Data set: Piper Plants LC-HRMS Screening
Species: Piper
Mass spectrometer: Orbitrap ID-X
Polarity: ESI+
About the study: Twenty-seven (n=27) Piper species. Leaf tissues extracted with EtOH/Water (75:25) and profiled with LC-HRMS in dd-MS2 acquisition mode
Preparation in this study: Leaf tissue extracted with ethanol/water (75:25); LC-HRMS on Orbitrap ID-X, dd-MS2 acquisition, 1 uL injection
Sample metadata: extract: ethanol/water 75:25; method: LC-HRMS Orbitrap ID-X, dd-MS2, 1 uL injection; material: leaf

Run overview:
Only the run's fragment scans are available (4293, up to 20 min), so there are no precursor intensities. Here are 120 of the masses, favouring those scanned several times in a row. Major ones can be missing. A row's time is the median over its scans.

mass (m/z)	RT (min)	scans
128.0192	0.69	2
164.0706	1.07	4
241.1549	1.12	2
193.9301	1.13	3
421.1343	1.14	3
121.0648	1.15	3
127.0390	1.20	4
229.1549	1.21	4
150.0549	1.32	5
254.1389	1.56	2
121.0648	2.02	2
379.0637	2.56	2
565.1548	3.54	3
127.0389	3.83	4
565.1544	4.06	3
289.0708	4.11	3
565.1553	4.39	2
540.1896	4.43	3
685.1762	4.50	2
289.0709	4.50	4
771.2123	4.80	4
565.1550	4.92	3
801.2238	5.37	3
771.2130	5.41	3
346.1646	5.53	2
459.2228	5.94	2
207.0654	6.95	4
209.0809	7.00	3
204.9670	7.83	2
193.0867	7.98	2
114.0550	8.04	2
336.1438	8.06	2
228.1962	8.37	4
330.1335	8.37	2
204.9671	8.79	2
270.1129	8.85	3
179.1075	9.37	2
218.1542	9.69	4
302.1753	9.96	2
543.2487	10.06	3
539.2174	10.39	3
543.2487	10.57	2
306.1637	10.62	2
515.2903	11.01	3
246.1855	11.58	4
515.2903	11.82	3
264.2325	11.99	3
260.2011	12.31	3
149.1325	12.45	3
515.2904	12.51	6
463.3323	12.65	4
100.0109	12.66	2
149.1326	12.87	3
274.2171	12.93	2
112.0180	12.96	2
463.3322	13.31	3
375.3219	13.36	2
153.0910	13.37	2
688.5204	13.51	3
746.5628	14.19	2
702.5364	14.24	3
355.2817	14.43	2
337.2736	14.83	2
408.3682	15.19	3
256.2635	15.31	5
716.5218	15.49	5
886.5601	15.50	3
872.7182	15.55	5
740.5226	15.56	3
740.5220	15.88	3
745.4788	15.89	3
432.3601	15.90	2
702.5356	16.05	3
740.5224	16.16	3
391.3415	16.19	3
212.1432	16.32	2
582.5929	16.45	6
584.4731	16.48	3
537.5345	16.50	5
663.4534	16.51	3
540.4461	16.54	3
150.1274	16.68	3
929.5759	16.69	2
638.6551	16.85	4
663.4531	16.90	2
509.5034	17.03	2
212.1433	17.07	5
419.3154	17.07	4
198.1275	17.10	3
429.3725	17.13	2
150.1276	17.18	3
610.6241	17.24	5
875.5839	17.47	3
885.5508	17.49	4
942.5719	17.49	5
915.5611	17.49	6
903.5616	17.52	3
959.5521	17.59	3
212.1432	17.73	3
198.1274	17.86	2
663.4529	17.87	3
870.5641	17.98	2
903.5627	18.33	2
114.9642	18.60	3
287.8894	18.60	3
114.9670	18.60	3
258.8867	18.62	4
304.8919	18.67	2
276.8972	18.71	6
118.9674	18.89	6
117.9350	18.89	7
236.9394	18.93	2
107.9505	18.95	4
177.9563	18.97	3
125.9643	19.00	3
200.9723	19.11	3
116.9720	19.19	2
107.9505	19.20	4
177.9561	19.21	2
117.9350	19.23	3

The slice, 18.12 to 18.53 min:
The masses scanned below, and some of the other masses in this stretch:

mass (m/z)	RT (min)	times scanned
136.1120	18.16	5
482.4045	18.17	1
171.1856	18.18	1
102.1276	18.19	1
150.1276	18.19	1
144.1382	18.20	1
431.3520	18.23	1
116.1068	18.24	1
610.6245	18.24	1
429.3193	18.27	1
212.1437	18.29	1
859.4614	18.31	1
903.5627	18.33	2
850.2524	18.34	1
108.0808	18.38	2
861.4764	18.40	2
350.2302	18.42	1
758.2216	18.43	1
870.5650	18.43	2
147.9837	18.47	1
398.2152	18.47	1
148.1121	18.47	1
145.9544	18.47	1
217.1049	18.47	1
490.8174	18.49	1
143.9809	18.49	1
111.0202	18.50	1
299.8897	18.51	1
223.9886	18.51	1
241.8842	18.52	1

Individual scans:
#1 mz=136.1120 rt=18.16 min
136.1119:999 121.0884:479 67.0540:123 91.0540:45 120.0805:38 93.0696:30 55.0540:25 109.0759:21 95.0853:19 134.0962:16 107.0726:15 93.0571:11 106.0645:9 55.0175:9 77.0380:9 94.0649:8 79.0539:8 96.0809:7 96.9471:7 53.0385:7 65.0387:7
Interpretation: The ion is C9H14N+. Estimated probability 1.00.

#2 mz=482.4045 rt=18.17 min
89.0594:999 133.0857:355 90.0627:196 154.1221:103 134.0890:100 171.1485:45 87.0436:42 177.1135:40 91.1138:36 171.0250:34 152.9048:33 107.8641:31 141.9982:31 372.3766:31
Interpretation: Peaks explained: 154.1221 C9H16NO+, 87.0436 C4H7O2+. Ion C25H56NO7+, likely [M+NH4]+ of C25H52O7; structure open. Estimated probability 0.95. Class: Organooxygen compounds.
Structure candidates for C25H52O7 [M+NH4]+, most likely first: CCCCCCCCCCCCCOCCOCCOCCOCCOCCOCCO 0.34; not listed 0.66

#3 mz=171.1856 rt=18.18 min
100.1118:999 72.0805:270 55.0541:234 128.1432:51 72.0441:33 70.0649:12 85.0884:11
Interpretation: The ion is C10H23N2+. Estimated probability 1.00.

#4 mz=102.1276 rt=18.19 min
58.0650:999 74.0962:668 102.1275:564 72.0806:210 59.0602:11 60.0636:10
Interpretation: Losses from the precursor: C2H4 to 74.0962. Peaks explained: 74.0962 C4H12N+, 72.0806 C4H10N+, 58.0650 C3H8N+. [M+H]+ of C6H15N, probably Triethylamine, CCN(CC)CC. Estimated probability 0.77. Class: Organonitrogen compounds.
Structure candidates for C6H15N [M+H]+, most likely first: Triethylamine, CCN(CC)CC 0.77; not listed 0.23

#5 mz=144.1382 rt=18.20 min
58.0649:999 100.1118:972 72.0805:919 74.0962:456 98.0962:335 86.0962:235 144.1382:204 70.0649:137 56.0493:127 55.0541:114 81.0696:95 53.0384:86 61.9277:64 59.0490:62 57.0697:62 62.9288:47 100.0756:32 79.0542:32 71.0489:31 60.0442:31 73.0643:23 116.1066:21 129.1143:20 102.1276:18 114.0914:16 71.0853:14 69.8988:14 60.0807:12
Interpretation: Losses from the precursor: C2H6O to 98.0962. Ion C8H18NO+, likely [M+H]+ of C8H17NO; structure open. Estimated probability 0.89.
Structure candidates for C8H17NO [M+H]+, most likely first: 3-(diethylamino)butan-2-one, CCN(CC)C(C)C(C)=O 0.26; not listed 0.74

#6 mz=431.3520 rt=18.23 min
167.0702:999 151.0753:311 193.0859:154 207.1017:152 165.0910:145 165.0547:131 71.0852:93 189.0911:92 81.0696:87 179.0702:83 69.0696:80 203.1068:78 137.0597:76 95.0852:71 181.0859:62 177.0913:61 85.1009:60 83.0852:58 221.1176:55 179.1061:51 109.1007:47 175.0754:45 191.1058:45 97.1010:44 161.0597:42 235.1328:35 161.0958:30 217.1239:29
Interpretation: The ion is C28H47O3+. Estimated probability 0.99. Class: Prenol lipids.

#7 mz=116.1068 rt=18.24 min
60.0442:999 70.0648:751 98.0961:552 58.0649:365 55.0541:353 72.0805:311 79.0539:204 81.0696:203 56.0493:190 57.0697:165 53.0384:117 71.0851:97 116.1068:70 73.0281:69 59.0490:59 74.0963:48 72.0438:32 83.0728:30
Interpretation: The ion is C6H14NO+. Estimated probability 1.00.

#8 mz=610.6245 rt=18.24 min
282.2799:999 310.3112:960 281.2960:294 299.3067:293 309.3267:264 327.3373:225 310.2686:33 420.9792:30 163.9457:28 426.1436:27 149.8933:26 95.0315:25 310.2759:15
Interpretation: Ion formula probably C38H80N3O2+. Another ion of the same compound would help confirm this.

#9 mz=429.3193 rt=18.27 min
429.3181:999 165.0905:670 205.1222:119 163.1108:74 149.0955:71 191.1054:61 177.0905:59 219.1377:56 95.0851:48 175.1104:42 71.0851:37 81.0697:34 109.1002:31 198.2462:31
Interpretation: Low-mass fragments fit 149.0955 C10H13O+, 95.0851 C7H11+, 81.0697 C6H9+, 71.0851 C5H11+. Formula candidates: C22H46NaO6+, score 0.09. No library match.

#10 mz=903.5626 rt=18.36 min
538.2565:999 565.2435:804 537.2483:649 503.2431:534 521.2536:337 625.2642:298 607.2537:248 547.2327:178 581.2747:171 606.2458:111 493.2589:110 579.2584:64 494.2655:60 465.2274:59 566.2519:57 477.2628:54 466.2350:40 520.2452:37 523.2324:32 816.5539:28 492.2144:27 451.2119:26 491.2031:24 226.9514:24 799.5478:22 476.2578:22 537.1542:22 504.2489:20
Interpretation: [M+H]+ of C55H74N4O7; a weak lead is C=Cc1c(C)c2cc3nc(c4c5nc(cc6[nH]c(cc1[nH]2)c(C)c6CC)C(C)=C5C(=O)OC4(O)C(=O)OC)C(CCC(=O)OCC=C(C)CCCC(C)CCCC(C)CCCC(C)C)C3C or something close to it. Estimated probability 0.60. Class: Tetrapyrroles and derivatives.

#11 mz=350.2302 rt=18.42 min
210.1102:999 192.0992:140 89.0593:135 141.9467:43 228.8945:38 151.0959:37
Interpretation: Ion C18H33NNaO4+, likely [M+Na]+ of C18H33NO4; structure open. Estimated probability 0.77.

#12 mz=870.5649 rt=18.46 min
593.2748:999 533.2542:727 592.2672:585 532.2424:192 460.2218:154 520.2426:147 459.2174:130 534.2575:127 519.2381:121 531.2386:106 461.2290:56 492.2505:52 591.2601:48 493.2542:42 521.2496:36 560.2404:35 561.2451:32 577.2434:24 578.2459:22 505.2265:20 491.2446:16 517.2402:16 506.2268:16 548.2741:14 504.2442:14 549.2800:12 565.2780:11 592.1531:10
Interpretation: Tentatively the lipid PC 42:10;O (C50H80NO9P, [M+H]+). A better scan would help confirm this. Estimated probability 0.69.

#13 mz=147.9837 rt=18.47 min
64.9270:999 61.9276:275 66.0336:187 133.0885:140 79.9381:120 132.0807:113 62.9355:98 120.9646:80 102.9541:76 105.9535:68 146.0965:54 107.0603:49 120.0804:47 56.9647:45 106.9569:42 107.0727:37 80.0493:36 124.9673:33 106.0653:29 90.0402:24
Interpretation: Likely inorganic or metal-containing ion. Estimated probability 0.80.

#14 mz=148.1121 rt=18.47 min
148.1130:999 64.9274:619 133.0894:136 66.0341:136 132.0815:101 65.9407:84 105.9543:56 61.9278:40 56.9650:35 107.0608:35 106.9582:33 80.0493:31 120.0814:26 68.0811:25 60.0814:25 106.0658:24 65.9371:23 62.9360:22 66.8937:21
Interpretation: Ion formula probably C10H14N+. The call may need more than this one scan.

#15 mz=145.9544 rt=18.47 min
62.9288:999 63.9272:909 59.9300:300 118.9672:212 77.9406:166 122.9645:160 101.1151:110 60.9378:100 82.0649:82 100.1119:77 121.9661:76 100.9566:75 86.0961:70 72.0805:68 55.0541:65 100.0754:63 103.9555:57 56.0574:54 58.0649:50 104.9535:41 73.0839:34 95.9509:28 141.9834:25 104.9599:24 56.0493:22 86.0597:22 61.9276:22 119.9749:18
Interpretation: Likely inorganic or metal-containing ion. Estimated probability 0.80.

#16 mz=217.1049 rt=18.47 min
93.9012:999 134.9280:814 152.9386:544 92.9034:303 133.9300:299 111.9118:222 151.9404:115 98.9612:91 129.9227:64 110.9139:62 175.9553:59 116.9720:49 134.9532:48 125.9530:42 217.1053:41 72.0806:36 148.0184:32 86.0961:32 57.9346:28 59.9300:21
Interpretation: Likely inorganic or metal-containing ion. Estimated probability 0.80.

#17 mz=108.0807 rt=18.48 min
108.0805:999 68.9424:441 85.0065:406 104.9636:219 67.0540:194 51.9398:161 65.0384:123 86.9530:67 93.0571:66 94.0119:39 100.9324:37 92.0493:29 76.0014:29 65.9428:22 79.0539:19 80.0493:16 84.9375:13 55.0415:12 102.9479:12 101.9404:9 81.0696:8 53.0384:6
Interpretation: Fragment formulas: 92.0493 C6H6N+, 79.0539 C6H7+, 67.0540 C5H7+, 65.0384 C5H5+. The ion is C7H10N+.

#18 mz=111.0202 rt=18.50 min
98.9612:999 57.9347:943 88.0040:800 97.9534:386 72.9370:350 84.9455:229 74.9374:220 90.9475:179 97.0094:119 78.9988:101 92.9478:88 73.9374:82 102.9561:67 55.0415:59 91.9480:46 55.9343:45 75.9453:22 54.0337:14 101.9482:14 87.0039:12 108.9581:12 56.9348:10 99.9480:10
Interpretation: Likely inorganic or metal-containing ion. Estimated probability 0.80.

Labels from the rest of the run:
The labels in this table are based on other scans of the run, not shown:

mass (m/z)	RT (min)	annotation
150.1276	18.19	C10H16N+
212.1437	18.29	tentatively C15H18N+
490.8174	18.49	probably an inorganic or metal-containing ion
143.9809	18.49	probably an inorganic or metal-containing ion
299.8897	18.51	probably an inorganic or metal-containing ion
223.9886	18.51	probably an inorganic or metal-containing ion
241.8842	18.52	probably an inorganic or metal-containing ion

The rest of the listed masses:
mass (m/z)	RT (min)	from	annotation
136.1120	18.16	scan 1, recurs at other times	C9H14N+ (perhaps background, or a peak's tail)
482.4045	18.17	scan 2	probably C25H52O7 [M+NH4]+
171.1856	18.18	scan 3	C10H23N2+
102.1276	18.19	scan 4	likely Triethylamine, C6H15N [M+H]+, usually a lab contaminant
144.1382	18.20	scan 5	probably C8H17NO [M+H]+
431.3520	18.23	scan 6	C28H47O3+
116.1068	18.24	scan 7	C6H14NO+
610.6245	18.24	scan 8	tentatively C38H80N3O2+
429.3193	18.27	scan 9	unknown
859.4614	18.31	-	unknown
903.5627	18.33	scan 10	tentatively C=Cc1c(C)c2cc3nc(c4c5nc(cc6[nH]c(cc1[nH]2)c(C)c6CC)C(C)=C5C(=O)OC4(O)C(=O)OC)C(CCC(=O)OCC=C(C)CCCC(C)CCCC(C)CCCC(C)C)C3C or an isomer, C55H74N4O7 [M+H]+
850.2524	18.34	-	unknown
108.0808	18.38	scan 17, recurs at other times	probably C7H10N+ (perhaps background, or a peak's tail)
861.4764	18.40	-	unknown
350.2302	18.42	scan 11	probably C18H33NO4 [M+Na]+
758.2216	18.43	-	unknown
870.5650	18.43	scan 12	tentatively PC 42:10;O, C50H80NO9P [M+H]+
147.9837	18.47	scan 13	probably an inorganic or metal-containing ion
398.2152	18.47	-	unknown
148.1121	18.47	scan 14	tentatively C10H14N+
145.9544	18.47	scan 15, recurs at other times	probably an inorganic or metal-containing ion (perhaps background, or a peak's tail)
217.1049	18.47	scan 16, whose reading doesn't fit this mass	unknown
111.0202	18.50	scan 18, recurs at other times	probably an inorganic or metal-containing ion (perhaps background, or a peak's tail)